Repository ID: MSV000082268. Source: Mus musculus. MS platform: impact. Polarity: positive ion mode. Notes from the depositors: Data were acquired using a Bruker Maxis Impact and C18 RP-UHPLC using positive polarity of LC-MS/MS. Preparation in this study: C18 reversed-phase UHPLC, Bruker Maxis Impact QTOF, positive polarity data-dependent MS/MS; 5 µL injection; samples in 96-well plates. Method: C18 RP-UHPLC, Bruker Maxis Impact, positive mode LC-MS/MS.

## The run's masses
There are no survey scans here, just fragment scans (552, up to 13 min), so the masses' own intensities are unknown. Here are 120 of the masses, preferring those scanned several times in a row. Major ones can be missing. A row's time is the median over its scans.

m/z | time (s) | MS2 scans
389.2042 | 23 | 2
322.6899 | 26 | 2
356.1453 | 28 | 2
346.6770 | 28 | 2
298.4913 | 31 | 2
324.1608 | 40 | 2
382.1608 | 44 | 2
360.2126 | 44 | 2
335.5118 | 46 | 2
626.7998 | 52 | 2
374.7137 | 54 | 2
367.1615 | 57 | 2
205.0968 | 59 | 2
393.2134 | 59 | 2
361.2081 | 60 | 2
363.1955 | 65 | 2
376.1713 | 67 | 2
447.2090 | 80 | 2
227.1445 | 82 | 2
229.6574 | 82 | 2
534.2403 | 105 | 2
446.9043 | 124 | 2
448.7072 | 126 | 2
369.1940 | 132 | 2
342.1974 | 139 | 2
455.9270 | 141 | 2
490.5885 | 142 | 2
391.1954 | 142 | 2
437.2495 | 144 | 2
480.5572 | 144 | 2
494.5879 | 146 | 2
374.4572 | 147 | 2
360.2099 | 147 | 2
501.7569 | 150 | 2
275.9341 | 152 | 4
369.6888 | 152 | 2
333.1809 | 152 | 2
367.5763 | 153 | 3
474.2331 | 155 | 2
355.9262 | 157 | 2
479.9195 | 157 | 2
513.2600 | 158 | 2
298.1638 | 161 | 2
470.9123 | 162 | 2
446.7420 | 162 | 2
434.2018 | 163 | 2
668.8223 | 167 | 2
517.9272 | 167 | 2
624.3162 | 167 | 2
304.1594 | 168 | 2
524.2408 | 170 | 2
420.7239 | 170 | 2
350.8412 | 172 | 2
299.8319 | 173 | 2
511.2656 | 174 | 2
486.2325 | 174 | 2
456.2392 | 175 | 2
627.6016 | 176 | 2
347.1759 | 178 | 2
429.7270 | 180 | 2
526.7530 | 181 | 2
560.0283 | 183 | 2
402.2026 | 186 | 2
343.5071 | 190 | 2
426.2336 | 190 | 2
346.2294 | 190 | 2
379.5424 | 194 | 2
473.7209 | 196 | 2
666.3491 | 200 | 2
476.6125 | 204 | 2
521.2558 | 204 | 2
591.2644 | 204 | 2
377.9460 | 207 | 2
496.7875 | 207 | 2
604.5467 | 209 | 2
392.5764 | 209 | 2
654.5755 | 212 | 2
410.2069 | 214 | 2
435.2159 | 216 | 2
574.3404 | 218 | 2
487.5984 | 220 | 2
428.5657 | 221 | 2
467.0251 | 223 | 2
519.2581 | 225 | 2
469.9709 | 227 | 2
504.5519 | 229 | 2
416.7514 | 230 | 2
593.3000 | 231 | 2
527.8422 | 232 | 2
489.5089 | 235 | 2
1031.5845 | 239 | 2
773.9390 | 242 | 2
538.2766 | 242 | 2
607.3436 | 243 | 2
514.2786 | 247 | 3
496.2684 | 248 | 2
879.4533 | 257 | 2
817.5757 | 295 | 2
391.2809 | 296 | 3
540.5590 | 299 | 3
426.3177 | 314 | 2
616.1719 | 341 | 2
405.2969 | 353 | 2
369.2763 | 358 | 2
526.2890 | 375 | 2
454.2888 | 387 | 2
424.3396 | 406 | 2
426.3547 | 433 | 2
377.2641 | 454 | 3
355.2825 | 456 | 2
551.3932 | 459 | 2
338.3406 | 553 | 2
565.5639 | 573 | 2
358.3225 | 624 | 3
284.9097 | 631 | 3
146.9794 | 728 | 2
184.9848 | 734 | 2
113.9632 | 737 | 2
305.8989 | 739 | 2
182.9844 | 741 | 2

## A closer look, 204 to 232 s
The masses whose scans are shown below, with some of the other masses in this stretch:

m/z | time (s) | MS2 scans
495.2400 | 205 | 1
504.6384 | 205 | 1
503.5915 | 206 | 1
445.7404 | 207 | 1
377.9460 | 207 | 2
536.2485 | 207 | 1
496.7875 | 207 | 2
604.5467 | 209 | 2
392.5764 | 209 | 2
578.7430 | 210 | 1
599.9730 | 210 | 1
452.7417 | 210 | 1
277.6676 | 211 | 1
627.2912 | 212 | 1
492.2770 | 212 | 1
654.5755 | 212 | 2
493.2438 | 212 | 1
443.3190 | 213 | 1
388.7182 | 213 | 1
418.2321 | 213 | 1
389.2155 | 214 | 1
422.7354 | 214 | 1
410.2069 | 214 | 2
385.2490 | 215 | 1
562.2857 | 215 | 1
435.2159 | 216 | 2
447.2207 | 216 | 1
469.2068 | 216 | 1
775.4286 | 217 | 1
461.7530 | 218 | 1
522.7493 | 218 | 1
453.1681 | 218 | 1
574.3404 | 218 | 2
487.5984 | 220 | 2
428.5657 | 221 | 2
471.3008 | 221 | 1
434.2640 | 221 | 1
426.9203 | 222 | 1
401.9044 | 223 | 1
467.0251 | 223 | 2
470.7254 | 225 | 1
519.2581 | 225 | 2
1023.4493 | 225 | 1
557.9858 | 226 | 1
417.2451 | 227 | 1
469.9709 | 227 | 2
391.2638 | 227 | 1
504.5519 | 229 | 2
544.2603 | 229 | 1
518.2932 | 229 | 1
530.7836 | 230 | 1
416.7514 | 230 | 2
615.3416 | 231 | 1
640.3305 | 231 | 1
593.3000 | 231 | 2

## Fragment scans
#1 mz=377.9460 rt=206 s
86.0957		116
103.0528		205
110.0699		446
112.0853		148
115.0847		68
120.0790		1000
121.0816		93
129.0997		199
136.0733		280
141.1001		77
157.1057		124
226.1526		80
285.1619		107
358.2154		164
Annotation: Low-mass fragments fit 115.0847 C5H11N2O+, 103.0528 C8H7+, 86.0957 C5H12N+. No confident formula. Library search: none.

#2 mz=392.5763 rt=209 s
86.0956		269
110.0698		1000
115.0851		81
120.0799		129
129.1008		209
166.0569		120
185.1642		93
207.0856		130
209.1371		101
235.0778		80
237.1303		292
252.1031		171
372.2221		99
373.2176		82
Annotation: Low-mass fragments fit 115.0851 C5H11N2O+, 86.0956 C5H12N+. Commonly read as 86.0956 (leucine or isoleucine immonium), though other structures fit. No confident formula. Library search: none.

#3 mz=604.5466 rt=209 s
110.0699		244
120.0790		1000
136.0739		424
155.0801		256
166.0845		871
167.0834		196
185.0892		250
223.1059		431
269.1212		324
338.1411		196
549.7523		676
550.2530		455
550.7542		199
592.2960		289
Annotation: No confident formula. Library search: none.

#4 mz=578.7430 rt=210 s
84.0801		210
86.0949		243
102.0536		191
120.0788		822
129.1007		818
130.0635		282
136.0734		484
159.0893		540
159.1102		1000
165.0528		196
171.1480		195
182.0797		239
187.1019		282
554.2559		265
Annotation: Low-mass fragments fit 130.0635 C9H8N+, 102.0536 C4H8NO2+, 86.0949 C5H12N+, 84.0801 C5H10N+. Commonly read as 130.0635 (indole methylene), 86.0949 (leucine or isoleucine immonium), 84.0801 (lysine or pipecolate immonium), though other structures fit. No confident formula. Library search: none.

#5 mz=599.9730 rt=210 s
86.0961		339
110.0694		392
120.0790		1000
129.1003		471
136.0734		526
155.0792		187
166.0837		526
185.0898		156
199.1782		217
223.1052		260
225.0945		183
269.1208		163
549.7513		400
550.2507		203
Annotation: Low-mass fragments fit 86.0961 C5H12N+. Commonly read as 86.0961 (leucine or isoleucine immonium), though other structures fit. No confident formula. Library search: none.

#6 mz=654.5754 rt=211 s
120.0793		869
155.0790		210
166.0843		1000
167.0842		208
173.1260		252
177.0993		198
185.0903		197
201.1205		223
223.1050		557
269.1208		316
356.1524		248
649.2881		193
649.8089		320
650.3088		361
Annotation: No confident formula. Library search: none.

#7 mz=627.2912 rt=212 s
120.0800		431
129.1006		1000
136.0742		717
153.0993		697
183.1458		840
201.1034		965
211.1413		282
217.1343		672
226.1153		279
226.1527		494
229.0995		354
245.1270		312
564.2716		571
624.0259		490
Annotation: No confident formula. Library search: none.

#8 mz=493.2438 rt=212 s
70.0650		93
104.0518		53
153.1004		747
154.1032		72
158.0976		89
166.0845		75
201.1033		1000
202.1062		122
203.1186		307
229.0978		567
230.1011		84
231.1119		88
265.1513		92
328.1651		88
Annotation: Ion C24H37N4O5S+, likely [M+H]+ of C24H36N4O5S; structure open.
Chance of each structure for C24H36N4O5S [M+H]+:
0.23 CSCCC(NC(=O)C1CCCN1)C(=O)NC(C(=O)NC(Cc1ccccc1)C(=O)O)C(C)C (in silico)
0.77 other
Fragment ions:
70.0650 C4H8N+
104.0518 C4H10NS+
153.1004 C8H13N2O+
158.0976 C8H16NS+
166.0845 C9H12NO2+
201.1033 C9H17N2OS+
203.1186 C9H19N2OS+
231.1119 C13H15N2O2+
265.1513 C14H21N2O3+

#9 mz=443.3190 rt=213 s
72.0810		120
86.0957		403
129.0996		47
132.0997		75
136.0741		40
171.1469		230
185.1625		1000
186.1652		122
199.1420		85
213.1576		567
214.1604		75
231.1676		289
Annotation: Ion C22H43N4O5+, likely [M+H]+ of C22H42N4O5; structure open.
Fragment ions:
72.0810 C4H10N+
86.0957 C5H12N+
132.0997 C6H14NO2+
171.1469 C9H19N2O+
185.1625 C10H21N2O+
199.1420 C10H19N2O2+
213.1576 C11H21N2O2+
231.1676 C11H23N2O3+

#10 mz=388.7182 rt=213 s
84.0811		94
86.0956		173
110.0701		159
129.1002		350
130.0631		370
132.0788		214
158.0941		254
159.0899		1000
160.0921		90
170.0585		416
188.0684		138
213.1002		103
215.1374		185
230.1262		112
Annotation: Low-mass fragments fit 159.0899 C10H11N2+, 86.0956 C5H12N+, 84.0811 C5H10N+. Commonly read as 159.0899 (tryptophan immonium), 86.0956 (leucine or isoleucine immonium), though other structures fit. No confident formula. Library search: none.

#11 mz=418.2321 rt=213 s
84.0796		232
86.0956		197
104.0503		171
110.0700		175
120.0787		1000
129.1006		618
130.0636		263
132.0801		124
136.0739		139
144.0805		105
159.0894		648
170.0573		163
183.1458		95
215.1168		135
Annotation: Low-mass fragments fit 144.0805 C10H10N+, 132.0801 C9H10N+, 130.0636 C9H8N+, 86.0956 C5H12N+, 84.0796 C5H10N+. Commonly read as 130.0636 (indole methylene), 86.0956 (leucine or isoleucine immonium), 84.0796 (lysine or pipecolate immonium), though other structures fit. No confident formula. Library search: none.

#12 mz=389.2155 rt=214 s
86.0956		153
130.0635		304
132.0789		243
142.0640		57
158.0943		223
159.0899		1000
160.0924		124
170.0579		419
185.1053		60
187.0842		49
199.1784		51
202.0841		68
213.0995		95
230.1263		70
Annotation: Tentatively CC(C)CC(NC(=O)C(C)NC(=O)C(N)Cc1c[nH]c2ccccc12)C(=O)O or a related isomer (C20H28N4O4, [M+H]+).
Chance of each structure for C20H28N4O4 [M+H]+:
0.15 CC(C)CC(NC(=O)C(C)NC(=O)C(N)Cc1c[nH]c2ccccc12)C(=O)O
0.08 CCC(C)C(NC(=O)C(C)NC(=O)C(N)Cc1c[nH]c2ccccc12)C(=O)O
0.77 other
Fragment ions:
86.0956 C5H12N+
130.0635 C9H8N+
132.0789 C9H10N+
142.0640 C10H8N+
158.0943 C11H12N+
159.0899 C10H11N2+
170.0579 C11H8NO+
185.1053 C12H13N2+
187.0842 C11H11N2O+
199.1784 C11H23N2O+
202.0841 C12H12NO2+
213.0995 C13H13N2O+
230.1263 C13H16N3O+

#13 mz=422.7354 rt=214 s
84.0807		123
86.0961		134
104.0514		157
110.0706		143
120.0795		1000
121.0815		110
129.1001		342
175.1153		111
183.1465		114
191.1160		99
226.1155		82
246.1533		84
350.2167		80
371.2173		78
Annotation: Low-mass fragments fit 86.0961 C5H12N+, 84.0807 C5H10N+. No confident formula. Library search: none.

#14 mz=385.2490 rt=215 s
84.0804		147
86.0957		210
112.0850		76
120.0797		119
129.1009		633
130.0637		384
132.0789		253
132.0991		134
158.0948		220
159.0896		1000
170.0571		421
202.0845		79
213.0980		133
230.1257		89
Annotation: Low-mass fragments fit 158.0948 C11H12N+, 130.0637 C9H8N+, 86.0957 C5H12N+, 84.0804 C5H10N+. Commonly read as 130.0637 (indole methylene), 86.0957 (leucine or isoleucine immonium), though other structures fit. No confident formula. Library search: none.

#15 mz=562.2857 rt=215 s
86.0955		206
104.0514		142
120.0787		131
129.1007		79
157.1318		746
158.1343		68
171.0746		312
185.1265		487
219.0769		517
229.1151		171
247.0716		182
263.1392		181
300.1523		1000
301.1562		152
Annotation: Tentative composition C24H44N5O8S+.
Chance of each structure for C24H43N5O8S [M+H]+:
0.11 CSCCC(NC(=O)C(CC(C)C)NC(=O)C(CC(=O)O)NC(=O)C(CC(C)C)NC(=O)C(C)N)C(=O)O (in silico)
0.89 other
Fragment ions:
86.0955 C5H12N+
104.0514 C4H10NS+
157.1318 C8H17N2O+
171.0746 C7H11N2O3+
185.1265 C9H17N2O2+
229.1151 C10H17N2O4+

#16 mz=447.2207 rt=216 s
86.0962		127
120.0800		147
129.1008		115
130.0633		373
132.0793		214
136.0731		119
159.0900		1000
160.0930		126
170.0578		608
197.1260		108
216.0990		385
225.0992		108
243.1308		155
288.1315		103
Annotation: Ion C22H31N4O6+, likely [M+H]+ of C22H30N4O6; structure open. Class: Polypeptides.
Chance of each structure for C22H30N4O6 [M+H]+:
0.13 CC(C)CC(NC(=O)C(CCC(=O)O)NC(=O)C(N)Cc1c[nH]c2ccccc12)C(=O)O
0.07 CCC(C)C(NC(=O)C(CCC(=O)O)NC(=O)C(N)Cc1c[nH]c2ccccc12)C(=O)O
0.80 other
Fragment ions:
86.0962 C5H12N+
130.0633 C9H8N+
132.0793 C9H10N+
159.0900 C10H11N2+
170.0578 C11H8NO+
197.1260 C10H17N2O2+
216.0990 C13H14NO2+
225.0992 C14H13N2O+
243.1308 C11H19N2O4+
288.1315 C15H18N3O3+

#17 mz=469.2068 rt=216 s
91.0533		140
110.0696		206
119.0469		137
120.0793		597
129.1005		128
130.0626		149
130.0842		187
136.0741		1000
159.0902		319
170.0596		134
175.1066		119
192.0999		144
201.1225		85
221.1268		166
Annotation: Low-mass fragments fit 91.0533 C7H7+. No confident formula. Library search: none.

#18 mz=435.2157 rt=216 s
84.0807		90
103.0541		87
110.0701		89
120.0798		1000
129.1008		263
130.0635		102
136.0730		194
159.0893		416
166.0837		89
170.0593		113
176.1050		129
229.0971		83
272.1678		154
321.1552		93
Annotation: Low-mass fragments fit 130.0635 C9H8N+, 103.0541 C8H7+, 84.0807 C5H10N+. No confident formula. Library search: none.

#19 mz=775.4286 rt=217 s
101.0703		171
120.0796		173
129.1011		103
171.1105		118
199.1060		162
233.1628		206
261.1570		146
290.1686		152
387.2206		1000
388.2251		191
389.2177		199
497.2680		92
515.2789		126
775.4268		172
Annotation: Low-mass fragments fit 101.0703 C4H9N2O+. No confident formula. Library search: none.

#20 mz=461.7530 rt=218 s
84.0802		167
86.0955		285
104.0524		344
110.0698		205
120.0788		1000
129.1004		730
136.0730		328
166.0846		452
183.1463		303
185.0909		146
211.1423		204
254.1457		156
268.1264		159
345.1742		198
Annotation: Low-mass fragments fit 86.0955 C5H12N+, 84.0802 C5H10N+. Commonly read as 86.0955 (leucine or isoleucine immonium), 84.0802 (lysine or pipecolate immonium), though other structures fit. No confident formula. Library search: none.

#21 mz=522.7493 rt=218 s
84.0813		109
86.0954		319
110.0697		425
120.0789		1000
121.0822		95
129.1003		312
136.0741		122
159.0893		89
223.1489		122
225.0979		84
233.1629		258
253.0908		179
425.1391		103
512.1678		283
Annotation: Low-mass fragments fit 86.0954 C5H12N+. Commonly read as 86.0954 (leucine or isoleucine immonium), though other structures fit. No confident formula. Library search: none.

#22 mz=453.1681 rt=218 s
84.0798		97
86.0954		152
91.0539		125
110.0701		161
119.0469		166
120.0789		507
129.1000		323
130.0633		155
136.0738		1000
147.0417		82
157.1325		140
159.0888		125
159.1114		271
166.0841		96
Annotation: Low-mass fragments fit 91.0539 C7H7+, 86.0954 C5H12N+, 84.0798 C5H10N+. Commonly read as 86.0954 (leucine or isoleucine immonium), though other structures fit. No confident formula. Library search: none.

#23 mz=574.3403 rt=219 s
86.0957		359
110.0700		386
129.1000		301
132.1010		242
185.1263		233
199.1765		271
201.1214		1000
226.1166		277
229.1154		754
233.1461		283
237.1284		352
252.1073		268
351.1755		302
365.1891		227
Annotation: Tentative composition C26H48N5O9+.
Chance of each structure for C26H47N5O9 [M+H]+:
0.05 CCC(C)C(NC(=O)C(CC(C)C)NC(=O)C(N)CC(=O)O)C(=O)NC(CC(=O)O)C(=O)NC(CO)CC(C)C
0.05 CC(C)CC(N)C(=O)NC(CCC(=O)O)C(=O)NC(CO)C(=O)NC(CC(C)C)C(=O)NC(CC(C)C)C(=O)O
0.04 CCC(C)C(NC(=O)C(CC(C)C)NC(=O)C(NC(=O)C(N)CCCCNC(=O)CCC(=O)O)C(C)O)C(=O)O (in silico)
0.86 other
Fragment ions:
86.0957 C5H12N+
110.0700 C5H8N3+
132.1010 C6H14NO2+
185.1263 C9H17N2O2+
201.1214 C9H17N2O3+
226.1166 C10H16N3O3+
229.1154 C10H17N2O4+
365.1891 C15H29N2O8+

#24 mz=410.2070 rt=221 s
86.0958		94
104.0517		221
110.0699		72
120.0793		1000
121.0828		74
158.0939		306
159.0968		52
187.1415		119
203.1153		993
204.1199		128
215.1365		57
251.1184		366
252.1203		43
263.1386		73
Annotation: Ion C20H32N3O4S+, likely [M+H]+ of C20H31N3O4S; structure open.
Chance of each structure for C20H31N3O4S [M+H]+:
0.18 Phe-Met-Leu, CSCCC(NC(=O)C(N)Cc1ccccc1)C(=O)NC(CC(C)C)C(=O)O
0.17 Phe-Met-Ile, CCC(C)C(NC(=O)C(CCSC)NC(=O)C(N)Cc1ccccc1)C(=O)O
0.06 Phe-Leu-Met, CSCCC(NC(=O)C(CC(C)C)NC(=O)C(N)Cc1ccccc1)C(=O)O
0.05 Met-Phe-Leu, CSCCC(N)C(=O)NC(Cc1ccccc1)C(=O)NC(CC(C)C)C(=O)O
0.54 other
Fragment ions:
86.0958 C5H12N+
104.0517 C4H10NS+
110.0699 C5H8N3+
158.0939 C11H12N+
187.1415 C9H19N2O2+
203.1153 C12H15N2O+
215.1365 C10H19N2O3+
251.1184 C13H19N2OS+

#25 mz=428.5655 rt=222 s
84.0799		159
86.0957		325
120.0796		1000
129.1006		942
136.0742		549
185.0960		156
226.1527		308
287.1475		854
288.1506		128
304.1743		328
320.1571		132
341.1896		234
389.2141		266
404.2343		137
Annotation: Low-mass fragments fit 86.0957 C5H12N+, 84.0799 C5H10N+. Commonly read as 86.0957 (leucine or isoleucine immonium), 84.0799 (lysine or pipecolate immonium), though other structures fit. No confident formula. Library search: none.

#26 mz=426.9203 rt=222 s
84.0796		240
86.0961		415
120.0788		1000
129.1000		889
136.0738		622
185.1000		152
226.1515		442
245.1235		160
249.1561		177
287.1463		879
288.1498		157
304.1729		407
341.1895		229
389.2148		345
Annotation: Low-mass fragments fit 86.0961 C5H12N+, 84.0796 C5H10N+. Commonly read as 86.0961 (leucine or isoleucine immonium), 84.0796 (lysine or pipecolate immonium), though other structures fit. No confident formula. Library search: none.

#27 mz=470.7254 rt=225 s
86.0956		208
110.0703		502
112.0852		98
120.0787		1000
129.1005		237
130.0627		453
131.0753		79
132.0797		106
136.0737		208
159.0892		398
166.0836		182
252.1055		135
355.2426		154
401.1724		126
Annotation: Low-mass fragments fit 132.0797 C9H10N+, 86.0956 C5H12N+. Commonly read as 86.0956 (leucine or isoleucine immonium), though other structures fit. No confident formula. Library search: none.

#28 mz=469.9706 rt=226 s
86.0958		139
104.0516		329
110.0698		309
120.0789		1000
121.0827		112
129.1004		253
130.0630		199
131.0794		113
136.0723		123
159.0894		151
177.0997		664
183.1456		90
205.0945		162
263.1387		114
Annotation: Low-mass fragments fit 131.0794 C5H11N2O2+, 86.0958 C5H12N+. No confident formula. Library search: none.

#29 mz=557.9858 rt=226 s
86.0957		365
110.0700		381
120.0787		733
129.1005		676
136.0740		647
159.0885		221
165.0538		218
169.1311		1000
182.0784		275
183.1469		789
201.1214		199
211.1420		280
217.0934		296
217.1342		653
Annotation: Low-mass fragments fit 86.0957 C5H12N+. Commonly read as 86.0957 (leucine or isoleucine immonium), though other structures fit. No confident formula. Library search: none.

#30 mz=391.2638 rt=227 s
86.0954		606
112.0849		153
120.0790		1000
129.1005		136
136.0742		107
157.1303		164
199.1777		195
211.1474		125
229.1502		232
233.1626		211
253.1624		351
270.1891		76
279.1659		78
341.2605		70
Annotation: Low-mass fragments fit 86.0954 C5H12N+. Commonly read as 86.0954 (leucine or isoleucine immonium), though other structures fit. No confident formula. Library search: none.

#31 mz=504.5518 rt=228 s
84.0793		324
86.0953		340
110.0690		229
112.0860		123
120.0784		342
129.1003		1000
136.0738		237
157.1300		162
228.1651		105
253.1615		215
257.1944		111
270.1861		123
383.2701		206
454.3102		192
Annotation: Low-mass fragments fit 86.0953 C5H12N+, 84.0793 C5H10N+. Commonly read as 86.0953 (leucine or isoleucine immonium), 84.0793 (lysine or pipecolate immonium), though other structures fit. No confident formula. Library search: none.

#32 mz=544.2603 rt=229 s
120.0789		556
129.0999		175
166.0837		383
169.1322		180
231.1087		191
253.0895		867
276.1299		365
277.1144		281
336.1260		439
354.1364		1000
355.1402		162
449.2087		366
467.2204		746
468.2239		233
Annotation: No confident formula. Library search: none.

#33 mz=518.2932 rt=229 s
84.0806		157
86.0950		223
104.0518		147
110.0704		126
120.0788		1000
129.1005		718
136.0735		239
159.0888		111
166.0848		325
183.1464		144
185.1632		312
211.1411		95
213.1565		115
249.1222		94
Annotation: Ion C26H40N5O6+, likely [M+H]+ of C26H39N5O6; structure open. This scan alone may not settle the call.
Fragment ions:
84.0806 C5H10N+
86.0950 C5H12N+
110.0704 C5H8N3+
166.0848 C9H12NO2+
185.1632 C10H21N2O+
211.1411 C11H19N2O2+
249.1222 C13H17N2O3+

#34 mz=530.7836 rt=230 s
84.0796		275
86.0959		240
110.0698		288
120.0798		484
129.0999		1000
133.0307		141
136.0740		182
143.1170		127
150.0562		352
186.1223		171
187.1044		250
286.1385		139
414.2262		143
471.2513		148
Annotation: Low-mass fragments fit 86.0959 C5H12N+, 84.0796 C5H10N+. Commonly read as 86.0959 (leucine or isoleucine immonium), 84.0796 (lysine or pipecolate immonium), though other structures fit. No confident formula. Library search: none.

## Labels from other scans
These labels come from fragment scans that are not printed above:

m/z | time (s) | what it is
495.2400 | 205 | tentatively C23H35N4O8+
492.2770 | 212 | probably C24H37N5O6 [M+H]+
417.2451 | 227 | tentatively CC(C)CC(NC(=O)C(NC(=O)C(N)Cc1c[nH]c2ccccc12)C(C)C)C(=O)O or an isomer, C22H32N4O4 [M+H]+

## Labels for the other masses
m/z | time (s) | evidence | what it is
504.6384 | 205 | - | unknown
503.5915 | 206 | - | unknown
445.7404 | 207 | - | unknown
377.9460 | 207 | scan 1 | unknown
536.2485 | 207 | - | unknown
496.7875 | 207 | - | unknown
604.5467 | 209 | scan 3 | unknown
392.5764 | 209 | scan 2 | unknown
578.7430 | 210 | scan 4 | unknown
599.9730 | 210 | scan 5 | unknown
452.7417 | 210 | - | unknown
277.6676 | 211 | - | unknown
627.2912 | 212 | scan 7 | unknown
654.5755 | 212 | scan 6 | unknown
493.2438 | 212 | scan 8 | probably C24H36N4O5S [M+H]+
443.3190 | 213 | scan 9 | probably C22H42N4O5 [M+H]+
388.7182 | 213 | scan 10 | unknown
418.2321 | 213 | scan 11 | unknown
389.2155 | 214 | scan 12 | tentatively CC(C)CC(NC(=O)C(C)NC(=O)C(N)Cc1c[nH]c2ccccc12)C(=O)O or an isomer, C20H28N4O4 [M+H]+
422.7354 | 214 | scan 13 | unknown
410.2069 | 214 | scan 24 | probably C20H31N3O4S [M+H]+
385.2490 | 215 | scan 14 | unknown
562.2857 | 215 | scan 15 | tentatively C24H44N5O8S+
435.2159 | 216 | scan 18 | unknown
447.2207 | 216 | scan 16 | probably C22H30N4O6 [M+H]+
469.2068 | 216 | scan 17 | unknown
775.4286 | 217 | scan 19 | unknown
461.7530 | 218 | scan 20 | unknown
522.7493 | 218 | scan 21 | unknown
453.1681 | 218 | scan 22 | unknown
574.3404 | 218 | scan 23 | tentatively C26H48N5O9+
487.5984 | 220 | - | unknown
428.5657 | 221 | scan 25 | unknown
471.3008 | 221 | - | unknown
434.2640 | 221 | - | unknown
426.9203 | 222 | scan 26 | unknown
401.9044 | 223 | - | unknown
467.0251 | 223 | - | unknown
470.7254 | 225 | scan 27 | unknown
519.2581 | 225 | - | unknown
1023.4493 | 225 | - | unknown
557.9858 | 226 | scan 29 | unknown
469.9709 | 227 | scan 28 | unknown
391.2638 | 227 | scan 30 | unknown
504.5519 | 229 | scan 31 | unknown
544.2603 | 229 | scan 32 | unknown
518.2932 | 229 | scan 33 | probably C26H39N5O6 [M+H]+
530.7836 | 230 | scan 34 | unknown
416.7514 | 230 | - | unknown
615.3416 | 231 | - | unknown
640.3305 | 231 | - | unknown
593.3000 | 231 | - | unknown